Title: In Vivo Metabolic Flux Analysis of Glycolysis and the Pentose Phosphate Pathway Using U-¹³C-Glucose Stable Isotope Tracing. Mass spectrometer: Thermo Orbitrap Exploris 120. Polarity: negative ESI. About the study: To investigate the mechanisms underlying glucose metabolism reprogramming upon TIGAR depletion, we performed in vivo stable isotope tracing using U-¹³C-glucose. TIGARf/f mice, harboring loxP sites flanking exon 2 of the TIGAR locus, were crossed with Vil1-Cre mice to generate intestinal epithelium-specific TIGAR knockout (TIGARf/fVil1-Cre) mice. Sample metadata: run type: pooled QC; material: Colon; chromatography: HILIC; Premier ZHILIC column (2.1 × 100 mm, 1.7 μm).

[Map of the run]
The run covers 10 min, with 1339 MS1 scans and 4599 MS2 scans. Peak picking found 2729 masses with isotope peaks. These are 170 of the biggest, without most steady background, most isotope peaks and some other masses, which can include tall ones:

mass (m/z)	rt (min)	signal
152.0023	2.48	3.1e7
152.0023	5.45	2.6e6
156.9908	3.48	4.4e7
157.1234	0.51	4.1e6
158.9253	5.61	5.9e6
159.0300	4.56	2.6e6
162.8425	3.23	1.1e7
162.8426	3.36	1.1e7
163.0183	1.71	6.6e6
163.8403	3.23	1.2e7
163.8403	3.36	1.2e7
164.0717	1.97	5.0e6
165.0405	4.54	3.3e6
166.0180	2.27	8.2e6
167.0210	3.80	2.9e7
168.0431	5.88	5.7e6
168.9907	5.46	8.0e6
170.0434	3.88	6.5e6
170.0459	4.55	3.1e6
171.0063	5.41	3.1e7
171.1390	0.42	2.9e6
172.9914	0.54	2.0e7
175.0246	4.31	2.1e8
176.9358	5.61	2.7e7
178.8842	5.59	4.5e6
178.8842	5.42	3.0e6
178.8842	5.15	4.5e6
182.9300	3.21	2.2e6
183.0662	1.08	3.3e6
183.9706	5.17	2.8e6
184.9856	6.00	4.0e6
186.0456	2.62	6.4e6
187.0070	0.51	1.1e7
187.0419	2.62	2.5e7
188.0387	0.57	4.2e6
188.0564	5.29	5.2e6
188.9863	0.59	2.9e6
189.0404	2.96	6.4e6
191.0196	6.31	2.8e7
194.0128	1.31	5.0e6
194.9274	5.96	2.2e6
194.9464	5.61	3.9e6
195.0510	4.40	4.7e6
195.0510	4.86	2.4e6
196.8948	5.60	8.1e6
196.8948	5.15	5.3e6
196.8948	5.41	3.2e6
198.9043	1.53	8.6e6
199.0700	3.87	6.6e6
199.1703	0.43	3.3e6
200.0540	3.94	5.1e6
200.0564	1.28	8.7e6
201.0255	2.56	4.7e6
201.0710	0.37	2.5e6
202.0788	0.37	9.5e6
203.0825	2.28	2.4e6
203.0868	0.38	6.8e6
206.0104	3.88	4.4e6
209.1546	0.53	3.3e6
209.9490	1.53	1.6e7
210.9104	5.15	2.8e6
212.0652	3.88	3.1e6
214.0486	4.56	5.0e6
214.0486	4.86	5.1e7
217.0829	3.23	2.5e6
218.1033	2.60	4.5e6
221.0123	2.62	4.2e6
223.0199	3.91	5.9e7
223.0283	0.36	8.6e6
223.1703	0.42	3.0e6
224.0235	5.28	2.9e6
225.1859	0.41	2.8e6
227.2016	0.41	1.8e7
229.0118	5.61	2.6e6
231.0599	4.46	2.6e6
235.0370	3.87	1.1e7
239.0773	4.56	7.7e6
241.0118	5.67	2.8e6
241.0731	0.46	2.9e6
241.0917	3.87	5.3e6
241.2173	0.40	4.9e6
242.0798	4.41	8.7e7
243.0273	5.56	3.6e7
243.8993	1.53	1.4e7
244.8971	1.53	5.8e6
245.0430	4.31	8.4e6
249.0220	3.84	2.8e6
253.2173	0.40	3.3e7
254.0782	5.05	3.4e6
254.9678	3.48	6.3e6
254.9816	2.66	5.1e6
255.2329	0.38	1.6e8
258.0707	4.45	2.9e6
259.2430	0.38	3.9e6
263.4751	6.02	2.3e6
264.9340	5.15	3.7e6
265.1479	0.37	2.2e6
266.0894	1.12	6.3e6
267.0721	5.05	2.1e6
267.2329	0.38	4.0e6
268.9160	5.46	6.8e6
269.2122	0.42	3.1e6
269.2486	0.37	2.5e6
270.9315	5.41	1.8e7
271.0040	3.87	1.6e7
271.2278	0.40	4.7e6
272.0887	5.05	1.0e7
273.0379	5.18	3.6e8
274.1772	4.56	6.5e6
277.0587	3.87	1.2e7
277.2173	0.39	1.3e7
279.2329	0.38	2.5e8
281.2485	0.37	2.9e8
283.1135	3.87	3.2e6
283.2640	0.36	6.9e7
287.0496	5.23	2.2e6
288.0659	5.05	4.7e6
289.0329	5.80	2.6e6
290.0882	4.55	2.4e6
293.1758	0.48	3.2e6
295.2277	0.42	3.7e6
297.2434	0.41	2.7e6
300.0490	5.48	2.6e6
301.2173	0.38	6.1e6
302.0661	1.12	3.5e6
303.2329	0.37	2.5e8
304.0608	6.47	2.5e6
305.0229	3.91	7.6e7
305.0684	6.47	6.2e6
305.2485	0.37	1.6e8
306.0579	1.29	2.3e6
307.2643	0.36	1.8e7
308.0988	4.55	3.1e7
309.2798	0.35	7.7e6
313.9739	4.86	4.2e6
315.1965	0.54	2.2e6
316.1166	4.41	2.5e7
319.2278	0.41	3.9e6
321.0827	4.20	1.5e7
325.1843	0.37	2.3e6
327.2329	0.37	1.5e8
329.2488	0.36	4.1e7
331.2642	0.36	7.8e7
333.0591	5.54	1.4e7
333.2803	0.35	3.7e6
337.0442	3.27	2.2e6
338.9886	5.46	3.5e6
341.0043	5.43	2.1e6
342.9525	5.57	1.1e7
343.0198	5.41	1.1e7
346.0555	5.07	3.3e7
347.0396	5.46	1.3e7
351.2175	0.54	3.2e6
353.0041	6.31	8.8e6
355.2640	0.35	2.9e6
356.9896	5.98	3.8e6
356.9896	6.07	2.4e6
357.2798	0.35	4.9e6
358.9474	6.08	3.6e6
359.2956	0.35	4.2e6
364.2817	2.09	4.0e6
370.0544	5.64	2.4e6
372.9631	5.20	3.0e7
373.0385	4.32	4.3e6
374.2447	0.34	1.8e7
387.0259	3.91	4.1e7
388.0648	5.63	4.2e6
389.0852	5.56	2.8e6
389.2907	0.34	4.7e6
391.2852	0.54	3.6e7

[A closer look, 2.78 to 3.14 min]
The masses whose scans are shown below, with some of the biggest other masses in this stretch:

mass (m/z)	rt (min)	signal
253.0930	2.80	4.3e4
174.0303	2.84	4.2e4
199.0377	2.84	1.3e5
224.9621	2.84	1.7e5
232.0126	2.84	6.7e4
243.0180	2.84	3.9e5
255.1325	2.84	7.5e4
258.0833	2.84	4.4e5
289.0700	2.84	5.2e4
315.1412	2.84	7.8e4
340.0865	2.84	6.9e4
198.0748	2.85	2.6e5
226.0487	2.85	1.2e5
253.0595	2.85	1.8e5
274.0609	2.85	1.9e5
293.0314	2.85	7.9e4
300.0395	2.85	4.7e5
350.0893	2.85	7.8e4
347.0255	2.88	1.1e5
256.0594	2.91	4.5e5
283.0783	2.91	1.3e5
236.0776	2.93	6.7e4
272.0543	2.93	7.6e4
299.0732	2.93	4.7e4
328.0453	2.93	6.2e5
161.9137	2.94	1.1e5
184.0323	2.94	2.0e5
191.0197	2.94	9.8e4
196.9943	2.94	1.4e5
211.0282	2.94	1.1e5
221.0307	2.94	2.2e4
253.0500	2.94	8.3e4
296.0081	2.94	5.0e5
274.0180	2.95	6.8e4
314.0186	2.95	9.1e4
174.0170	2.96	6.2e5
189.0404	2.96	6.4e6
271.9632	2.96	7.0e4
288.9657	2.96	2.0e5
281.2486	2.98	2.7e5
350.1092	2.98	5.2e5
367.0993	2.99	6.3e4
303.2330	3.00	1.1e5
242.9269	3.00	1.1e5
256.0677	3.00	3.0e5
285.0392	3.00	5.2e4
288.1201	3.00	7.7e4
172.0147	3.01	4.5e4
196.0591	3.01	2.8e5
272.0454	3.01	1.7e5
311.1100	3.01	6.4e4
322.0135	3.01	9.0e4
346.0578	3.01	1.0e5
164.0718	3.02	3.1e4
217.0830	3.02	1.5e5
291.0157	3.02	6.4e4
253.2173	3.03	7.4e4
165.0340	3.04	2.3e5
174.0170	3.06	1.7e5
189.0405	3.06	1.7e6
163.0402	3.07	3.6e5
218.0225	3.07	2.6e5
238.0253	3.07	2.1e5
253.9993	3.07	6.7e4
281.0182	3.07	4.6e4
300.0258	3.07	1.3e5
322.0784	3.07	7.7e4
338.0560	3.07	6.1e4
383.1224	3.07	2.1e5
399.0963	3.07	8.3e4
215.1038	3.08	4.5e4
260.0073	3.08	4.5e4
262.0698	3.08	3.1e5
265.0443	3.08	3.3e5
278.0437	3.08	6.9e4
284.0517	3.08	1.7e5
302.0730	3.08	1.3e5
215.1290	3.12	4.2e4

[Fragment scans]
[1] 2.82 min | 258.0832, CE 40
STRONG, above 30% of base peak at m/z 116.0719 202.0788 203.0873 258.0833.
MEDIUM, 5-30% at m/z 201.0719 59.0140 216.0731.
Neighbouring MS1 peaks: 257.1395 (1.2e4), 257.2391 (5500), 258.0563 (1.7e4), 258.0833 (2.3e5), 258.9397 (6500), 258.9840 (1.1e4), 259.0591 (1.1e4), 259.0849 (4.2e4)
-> Precursor loses C2H2O to 216.0731. Small ions: 59.0140 C2H3O2-. Formula: undetermined. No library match.

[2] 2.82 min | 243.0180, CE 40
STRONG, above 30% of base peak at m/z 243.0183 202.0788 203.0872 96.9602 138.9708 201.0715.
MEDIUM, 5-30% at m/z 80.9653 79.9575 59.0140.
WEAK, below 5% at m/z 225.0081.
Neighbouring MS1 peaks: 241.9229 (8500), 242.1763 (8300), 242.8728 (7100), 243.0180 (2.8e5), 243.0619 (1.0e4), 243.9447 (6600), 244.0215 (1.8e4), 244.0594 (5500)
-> Likely formula C6H12O8S ([M-H]-, ion C6H11O8S-).

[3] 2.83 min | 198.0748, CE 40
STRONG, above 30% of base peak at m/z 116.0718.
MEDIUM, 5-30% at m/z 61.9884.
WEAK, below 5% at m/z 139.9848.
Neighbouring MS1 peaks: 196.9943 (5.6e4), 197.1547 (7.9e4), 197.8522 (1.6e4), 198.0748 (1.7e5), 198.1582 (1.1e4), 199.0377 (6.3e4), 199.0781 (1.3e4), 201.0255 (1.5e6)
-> Likely formula C6H13NO2 ([M-H+HCOONa]-, ion C7H13NNaO4-). Another ion of the same compound would help confirm this.
Peak formulas, by exact mass:
m/z 116.0718 C5H10NO2- loss of C2H3NaO2

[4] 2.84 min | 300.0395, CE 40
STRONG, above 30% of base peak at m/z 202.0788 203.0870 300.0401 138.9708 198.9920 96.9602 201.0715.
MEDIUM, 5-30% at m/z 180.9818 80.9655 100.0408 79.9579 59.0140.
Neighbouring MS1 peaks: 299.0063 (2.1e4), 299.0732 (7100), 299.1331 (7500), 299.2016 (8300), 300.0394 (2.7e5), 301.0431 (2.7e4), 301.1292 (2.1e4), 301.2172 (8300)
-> The ion is C8H14NO9S-.

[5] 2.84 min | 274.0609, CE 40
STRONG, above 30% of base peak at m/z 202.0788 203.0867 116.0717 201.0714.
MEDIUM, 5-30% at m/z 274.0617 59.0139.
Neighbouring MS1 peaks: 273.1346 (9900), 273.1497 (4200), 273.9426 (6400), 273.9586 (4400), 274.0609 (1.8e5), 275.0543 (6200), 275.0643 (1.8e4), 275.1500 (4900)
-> Small ions: 116.0717 C5H10NO2-, 59.0139 C2H3O2-. Formula: undetermined. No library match.

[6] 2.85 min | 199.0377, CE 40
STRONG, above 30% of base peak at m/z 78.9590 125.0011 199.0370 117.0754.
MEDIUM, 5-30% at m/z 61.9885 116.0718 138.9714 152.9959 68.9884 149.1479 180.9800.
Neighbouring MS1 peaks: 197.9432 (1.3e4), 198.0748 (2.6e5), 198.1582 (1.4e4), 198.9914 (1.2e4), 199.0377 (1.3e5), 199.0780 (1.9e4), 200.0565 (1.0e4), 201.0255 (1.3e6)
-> Ion formula probably C5H12O6P-.
Peak formulas, by exact mass:
m/z 199.0370 C5H12O6P- (precursor)
m/z 152.9959 C3H6O5P- loss of C2H6O
m/z 125.0011 C2H6O4P- loss of C3H6O2
m/z 78.9590 O3P-

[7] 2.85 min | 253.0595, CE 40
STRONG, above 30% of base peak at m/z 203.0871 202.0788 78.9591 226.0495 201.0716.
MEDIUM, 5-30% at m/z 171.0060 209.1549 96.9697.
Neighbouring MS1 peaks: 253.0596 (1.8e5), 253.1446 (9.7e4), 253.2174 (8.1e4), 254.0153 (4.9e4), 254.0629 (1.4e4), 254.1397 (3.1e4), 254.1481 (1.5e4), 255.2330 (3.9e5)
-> Ion formula probably C7H14N2O6P-. Much of the strong signal is not assigned to this ion. The spectrum may be mixed.

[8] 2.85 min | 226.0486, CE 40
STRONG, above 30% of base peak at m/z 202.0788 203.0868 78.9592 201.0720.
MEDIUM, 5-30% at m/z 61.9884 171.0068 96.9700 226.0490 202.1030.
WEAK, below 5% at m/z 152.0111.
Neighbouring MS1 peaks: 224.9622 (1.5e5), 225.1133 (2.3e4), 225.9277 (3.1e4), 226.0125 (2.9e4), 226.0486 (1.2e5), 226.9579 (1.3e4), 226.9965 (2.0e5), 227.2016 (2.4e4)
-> Ion formula probably C6H13NO6P-. Much of the strong signal is not assigned to this ion.

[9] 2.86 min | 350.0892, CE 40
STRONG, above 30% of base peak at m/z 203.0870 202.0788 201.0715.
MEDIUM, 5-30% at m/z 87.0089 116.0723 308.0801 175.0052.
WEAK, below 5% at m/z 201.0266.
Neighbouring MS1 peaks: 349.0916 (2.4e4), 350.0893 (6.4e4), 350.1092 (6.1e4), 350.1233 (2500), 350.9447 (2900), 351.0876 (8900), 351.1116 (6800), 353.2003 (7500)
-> Ranked ion formulas (unconfirmed): C17H20NO3S2-, score 0.71. The first would be C17H21NO3S2 as [M-H]-. Assuming C17H20NO3S2-: fragments: 116.0723 C5H10NO2-, 87.0089 C3H3O3-. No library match.

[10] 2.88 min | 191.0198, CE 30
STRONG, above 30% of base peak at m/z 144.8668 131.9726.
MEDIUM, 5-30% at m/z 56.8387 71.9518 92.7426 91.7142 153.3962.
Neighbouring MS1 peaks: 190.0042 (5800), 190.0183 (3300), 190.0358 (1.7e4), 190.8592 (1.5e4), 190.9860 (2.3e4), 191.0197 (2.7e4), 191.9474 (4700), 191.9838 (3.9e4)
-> Ion formula probably C6H7O7-. Much of the strong signal is not assigned to this ion. The spectrum may be mixed.

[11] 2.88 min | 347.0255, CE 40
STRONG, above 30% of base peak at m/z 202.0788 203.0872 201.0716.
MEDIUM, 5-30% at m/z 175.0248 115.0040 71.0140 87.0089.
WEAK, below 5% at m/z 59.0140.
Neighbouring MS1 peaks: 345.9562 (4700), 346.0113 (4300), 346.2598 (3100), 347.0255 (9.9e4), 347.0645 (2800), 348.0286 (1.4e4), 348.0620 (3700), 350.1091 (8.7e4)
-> The ion is C12H11O12-. Another ion of the same compound would help confirm this. Much of the strong signal is not assigned to this ion.

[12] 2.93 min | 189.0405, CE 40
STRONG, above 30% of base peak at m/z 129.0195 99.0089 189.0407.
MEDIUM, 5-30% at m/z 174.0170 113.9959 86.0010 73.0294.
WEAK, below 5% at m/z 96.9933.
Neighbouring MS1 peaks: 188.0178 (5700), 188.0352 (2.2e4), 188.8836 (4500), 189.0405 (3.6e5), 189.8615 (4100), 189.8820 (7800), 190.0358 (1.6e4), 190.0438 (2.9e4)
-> The ion is C7H9O6-.
Peak formulas, by exact mass:
m/z 189.0407 C7H9O6- (precursor)
m/z 174.0170 C6H6O6-•
m/z 129.0195 C5H5O4- loss of C2H4O2
m/z 113.9959 C4H2O4-•
m/z 99.0089 C4H3O3- loss of C3H6O3
m/z 96.9933 C4HO3- loss of C3H8O3
m/z 73.0294 C3H5O2-

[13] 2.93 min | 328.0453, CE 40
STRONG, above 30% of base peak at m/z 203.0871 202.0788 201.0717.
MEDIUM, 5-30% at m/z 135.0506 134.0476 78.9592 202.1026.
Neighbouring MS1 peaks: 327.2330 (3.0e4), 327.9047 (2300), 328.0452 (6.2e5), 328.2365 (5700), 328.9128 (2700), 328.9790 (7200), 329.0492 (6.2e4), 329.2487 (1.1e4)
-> Ion formula probably C10H11N5O6P-. Another ion of the same compound would help confirm this. Much of the strong signal is not assigned to this ion.

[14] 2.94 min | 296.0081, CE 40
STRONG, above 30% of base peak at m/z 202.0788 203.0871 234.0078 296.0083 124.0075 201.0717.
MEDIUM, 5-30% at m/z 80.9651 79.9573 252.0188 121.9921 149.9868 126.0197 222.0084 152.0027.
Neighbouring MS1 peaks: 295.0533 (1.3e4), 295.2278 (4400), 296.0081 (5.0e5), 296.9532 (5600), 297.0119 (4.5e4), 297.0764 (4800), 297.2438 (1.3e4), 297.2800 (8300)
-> Likely formula C8H11NO9S ([M-H]-, ion C8H10NO9S-).

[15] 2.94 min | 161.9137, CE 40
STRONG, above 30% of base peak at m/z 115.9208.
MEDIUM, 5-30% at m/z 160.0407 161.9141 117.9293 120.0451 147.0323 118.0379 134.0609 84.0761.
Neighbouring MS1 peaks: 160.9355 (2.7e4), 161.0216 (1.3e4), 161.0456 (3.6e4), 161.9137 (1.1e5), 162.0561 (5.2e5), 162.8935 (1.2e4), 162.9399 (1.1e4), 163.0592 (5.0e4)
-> Formula: undetermined. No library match. The spectrum may be mixed.

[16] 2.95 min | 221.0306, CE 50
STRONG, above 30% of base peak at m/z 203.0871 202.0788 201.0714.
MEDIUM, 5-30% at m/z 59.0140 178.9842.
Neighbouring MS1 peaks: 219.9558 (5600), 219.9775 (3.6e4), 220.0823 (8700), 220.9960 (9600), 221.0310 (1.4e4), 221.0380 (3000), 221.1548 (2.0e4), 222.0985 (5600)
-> Ion formula probably C7H9O8-. Another ion of the same compound would help confirm this. Much of the strong signal is not assigned to this ion. The spectrum may be mixed.

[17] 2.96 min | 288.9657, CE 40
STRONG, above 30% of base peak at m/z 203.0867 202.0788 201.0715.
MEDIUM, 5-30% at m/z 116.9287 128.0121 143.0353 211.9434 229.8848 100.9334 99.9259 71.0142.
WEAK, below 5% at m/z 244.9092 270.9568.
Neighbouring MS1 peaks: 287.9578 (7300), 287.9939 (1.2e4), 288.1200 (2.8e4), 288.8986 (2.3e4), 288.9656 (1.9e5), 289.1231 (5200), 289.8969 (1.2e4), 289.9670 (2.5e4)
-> Small ions: 71.0142 C3H3O2-. Formula: undetermined. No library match.

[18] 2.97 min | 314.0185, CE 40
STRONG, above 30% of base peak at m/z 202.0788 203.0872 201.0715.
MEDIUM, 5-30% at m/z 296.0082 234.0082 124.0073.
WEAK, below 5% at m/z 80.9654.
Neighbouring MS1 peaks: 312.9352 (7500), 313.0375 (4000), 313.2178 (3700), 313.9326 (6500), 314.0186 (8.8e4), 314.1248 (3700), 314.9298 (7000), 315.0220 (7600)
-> Reads as calcium adduct ion (CaC10H12NO8-).

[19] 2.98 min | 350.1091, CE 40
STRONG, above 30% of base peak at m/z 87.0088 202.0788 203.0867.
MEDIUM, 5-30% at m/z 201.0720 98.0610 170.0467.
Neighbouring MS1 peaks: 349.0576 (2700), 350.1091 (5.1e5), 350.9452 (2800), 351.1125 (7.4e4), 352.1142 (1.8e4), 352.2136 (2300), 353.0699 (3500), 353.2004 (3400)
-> Ion formula probably C13H20NO10-.

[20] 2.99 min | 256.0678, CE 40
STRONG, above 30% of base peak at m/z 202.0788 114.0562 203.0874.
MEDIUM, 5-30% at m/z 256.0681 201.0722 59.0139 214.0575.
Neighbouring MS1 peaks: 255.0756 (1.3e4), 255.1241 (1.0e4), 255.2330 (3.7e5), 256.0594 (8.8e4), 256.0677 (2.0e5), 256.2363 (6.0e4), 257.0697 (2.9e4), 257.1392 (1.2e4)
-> Small ions: 59.0139 C2H3O2-. Formula: undetermined. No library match.

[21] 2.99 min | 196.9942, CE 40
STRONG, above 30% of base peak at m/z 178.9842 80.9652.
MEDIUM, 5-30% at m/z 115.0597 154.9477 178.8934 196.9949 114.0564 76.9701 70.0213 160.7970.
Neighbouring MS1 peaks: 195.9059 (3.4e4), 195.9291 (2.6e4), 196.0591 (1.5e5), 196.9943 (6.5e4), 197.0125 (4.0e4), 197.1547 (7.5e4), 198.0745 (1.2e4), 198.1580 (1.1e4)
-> Likely inorganic or metal-containing ion. The spectrum may be mixed.

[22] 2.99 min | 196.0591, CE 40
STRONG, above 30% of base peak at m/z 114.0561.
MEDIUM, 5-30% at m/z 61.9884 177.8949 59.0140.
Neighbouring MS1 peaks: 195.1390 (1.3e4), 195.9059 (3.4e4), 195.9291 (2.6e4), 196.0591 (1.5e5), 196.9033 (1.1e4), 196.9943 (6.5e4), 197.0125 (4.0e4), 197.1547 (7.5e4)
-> Ion formula probably C7H11NNaO4-. Another ion of the same compound would help confirm this.
Peak formulas, by exact mass:
m/z 114.0561 C5H8NO2- loss of C2H3NaO2
m/z 59.0140 C2H3O2-

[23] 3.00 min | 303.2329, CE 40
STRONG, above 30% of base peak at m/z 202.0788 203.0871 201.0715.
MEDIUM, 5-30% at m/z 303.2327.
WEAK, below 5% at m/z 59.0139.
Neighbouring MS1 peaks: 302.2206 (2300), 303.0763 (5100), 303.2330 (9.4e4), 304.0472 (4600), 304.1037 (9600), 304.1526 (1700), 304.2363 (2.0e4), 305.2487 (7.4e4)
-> Ion formula probably C20H31O2-. Much of the strong signal is not assigned to this ion.

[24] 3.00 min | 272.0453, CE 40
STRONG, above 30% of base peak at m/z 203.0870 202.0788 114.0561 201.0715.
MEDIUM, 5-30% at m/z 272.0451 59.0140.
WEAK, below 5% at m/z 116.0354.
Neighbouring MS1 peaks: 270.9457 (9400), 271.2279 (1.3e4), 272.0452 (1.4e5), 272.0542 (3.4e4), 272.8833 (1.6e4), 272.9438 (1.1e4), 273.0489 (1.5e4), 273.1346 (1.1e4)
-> Small ions: 114.0561 C5H8NO2-, 59.0140 C2H3O2-. Formula: undetermined. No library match.

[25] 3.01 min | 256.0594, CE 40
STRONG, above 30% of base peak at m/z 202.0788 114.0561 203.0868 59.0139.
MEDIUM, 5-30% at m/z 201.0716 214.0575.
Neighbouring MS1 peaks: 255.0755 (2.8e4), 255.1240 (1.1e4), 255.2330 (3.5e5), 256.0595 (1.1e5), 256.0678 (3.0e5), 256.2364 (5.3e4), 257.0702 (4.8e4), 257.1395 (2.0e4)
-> Small ions: 114.0561 C5H8NO2-, 59.0139 C2H3O2-. Formula: undetermined. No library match. The spectrum may be mixed.

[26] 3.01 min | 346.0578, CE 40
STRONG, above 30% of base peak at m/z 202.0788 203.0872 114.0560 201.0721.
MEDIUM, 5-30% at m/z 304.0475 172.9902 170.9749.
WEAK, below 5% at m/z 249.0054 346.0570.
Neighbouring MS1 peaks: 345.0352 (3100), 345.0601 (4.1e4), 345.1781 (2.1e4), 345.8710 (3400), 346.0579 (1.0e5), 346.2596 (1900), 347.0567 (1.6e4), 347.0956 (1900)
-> Precursor loses C2H2O to 304.0475. Ranked ion formulas (unconfirmed): C17H16NO3S2-, score 0.70. The first would be C17H17NO3S2 as [M-H]-. Assuming C17H16NO3S2-: assigned product ions: 304.0475 C15H14NO2S2-, 249.0054 C12H9O2S2-, 114.0560 C5H8NO2-. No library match.

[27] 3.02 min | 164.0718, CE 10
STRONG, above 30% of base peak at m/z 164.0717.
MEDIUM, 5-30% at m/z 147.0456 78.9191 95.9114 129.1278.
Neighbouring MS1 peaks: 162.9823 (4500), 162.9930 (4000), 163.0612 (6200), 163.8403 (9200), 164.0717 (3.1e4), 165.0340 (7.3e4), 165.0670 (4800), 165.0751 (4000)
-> Likely formula C9H11NO2 ([M-H]-, ion C9H10NO2-).

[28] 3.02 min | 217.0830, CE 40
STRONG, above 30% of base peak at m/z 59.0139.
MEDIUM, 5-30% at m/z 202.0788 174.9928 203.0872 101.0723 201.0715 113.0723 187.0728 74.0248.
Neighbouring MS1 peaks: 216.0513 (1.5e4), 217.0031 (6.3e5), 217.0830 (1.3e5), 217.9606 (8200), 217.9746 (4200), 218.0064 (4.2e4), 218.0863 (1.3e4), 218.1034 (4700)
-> Likely formula C8H14N2O5 ([M-H]-, ion C8H13N2O5-). Likely class: Carboxylic acids and derivatives.
Peak formulas, by exact mass:
m/z 187.0728 C7H11N2O4- loss of CH2O
m/z 113.0723 C5H9N2O-
m/z 101.0723 C4H9N2O-
m/z 74.0248 C2H4NO2-
m/z 59.0139 C2H3O2-
Structure candidates for C8H14N2O5 [M-H]-, most likely first:
CC(=O)OCC(NC(=O)C(C)N)C(=O)O (in silico) 13%
something else 87%

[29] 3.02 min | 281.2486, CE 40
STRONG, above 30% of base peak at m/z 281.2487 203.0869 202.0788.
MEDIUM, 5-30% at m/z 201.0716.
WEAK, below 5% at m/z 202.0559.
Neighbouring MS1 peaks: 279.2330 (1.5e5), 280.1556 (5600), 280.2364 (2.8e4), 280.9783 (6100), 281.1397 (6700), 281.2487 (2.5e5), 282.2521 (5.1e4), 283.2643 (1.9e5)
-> The ion is C18H33O2-. Much of the strong signal is not assigned to this ion.

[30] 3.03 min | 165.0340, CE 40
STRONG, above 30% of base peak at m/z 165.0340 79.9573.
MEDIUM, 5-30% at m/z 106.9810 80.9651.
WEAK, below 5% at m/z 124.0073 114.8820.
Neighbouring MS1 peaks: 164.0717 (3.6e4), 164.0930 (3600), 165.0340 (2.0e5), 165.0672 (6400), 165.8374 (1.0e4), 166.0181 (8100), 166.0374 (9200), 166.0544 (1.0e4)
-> Likely inorganic or metal-containing ion.

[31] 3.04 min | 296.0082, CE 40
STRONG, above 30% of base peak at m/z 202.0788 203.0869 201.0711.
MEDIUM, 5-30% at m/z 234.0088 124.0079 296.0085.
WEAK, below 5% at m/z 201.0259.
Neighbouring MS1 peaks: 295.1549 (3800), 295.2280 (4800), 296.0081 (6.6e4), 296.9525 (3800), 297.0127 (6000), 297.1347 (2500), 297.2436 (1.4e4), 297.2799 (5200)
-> The ion is C8H10NO9S-. This scan alone may not settle the call. Much of the strong signal is not assigned to this ion.

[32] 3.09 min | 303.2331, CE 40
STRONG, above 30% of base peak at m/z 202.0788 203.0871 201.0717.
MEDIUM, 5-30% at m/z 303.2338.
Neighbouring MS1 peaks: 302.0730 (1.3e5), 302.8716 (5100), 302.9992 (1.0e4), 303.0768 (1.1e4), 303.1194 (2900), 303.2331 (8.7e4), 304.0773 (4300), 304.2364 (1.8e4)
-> Ion formula probably C20H31O2-. Much of the strong signal is not assigned to this ion.

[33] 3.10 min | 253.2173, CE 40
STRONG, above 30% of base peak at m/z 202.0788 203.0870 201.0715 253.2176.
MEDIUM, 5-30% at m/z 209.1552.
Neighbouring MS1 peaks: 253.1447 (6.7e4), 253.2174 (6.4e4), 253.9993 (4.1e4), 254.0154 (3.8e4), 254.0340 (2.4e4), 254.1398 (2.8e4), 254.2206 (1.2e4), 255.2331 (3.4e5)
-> Likely formula C16H30O2 ([M-H]-, ion C16H29O2-). Much of the strong signal is not assigned to this ion. The spectrum may be mixed.

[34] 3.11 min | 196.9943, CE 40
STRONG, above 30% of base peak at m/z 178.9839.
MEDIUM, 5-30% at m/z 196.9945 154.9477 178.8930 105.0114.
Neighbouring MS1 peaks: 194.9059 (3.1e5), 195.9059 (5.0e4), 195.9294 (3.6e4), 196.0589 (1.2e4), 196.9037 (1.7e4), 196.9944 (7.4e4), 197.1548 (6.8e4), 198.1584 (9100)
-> Likely inorganic or metal-containing ion. This scan alone may not settle the call. The spectrum may be mixed.

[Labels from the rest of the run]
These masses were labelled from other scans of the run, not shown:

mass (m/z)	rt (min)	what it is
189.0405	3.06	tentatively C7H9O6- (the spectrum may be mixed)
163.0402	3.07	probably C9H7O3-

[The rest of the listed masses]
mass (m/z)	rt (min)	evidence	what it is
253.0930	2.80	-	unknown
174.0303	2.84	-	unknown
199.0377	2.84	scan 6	tentatively C5H12O6P-
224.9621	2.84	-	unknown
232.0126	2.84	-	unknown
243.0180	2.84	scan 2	probably C6H12O8S [M-H]-
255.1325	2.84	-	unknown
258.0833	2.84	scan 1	unknown
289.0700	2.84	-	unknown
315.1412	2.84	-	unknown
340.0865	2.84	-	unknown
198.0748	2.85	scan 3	probably C6H13NO2 [M-H+HCOONa]-
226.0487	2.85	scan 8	tentatively C6H13NO6P- (the spectrum may be mixed)
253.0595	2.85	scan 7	tentatively C7H14N2O6P- (the spectrum may be mixed)
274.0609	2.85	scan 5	unknown
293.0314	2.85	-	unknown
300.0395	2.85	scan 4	probably C8H14NO9S-
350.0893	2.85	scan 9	unknown
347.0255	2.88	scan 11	probably C12H11O12- (the spectrum may be mixed)
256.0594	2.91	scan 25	unknown
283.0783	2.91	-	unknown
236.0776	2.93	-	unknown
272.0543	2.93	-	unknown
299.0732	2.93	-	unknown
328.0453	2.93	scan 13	tentatively C10H11N5O6P- (the spectrum may be mixed)
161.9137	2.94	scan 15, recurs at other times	unknown (perhaps background, or a peak's tail)
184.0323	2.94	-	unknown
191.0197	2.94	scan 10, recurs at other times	tentatively C6H7O7- (the spectrum may be mixed) (perhaps background, or a peak's tail)
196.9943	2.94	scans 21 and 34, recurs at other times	probably an inorganic or metal-containing ion (perhaps background, or a peak's tail)
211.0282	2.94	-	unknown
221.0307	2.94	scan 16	tentatively C7H9O8- (the spectrum may be mixed)
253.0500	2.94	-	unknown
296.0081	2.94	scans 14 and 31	probably C8H11NO9S [M-H]-
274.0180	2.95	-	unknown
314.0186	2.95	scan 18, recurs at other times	probably a calcium adduct ion (perhaps background, or a peak's tail)
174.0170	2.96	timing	probably an in-source fragment of the molecule that gives 189.0404 (C7H9O6-)
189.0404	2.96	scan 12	C7H9O6-
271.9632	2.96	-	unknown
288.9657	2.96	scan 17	unknown
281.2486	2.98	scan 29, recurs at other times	probably C18H33O2- (the spectrum may be mixed) (perhaps background, or a peak's tail)
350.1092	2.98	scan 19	tentatively C13H20NO10-
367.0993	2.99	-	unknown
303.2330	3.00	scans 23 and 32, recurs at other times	tentatively C20H31O2- (the spectrum may be mixed) (perhaps background, or a peak's tail)
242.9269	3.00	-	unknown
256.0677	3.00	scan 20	unknown
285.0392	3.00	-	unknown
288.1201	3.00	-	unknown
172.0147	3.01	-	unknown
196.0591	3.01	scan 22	tentatively C7H11NNaO4-
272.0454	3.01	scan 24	unknown
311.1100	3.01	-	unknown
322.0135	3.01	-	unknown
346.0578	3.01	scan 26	unknown
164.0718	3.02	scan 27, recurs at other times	probably C9H11NO2 [M-H]- (perhaps background, or a peak's tail)
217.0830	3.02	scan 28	probably C8H14N2O5 [M-H]-
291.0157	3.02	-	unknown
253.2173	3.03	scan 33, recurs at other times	probably C16H30O2 [M-H]- (the spectrum may be mixed) (perhaps background, or a peak's tail)
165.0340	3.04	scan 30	probably an inorganic or metal-containing ion
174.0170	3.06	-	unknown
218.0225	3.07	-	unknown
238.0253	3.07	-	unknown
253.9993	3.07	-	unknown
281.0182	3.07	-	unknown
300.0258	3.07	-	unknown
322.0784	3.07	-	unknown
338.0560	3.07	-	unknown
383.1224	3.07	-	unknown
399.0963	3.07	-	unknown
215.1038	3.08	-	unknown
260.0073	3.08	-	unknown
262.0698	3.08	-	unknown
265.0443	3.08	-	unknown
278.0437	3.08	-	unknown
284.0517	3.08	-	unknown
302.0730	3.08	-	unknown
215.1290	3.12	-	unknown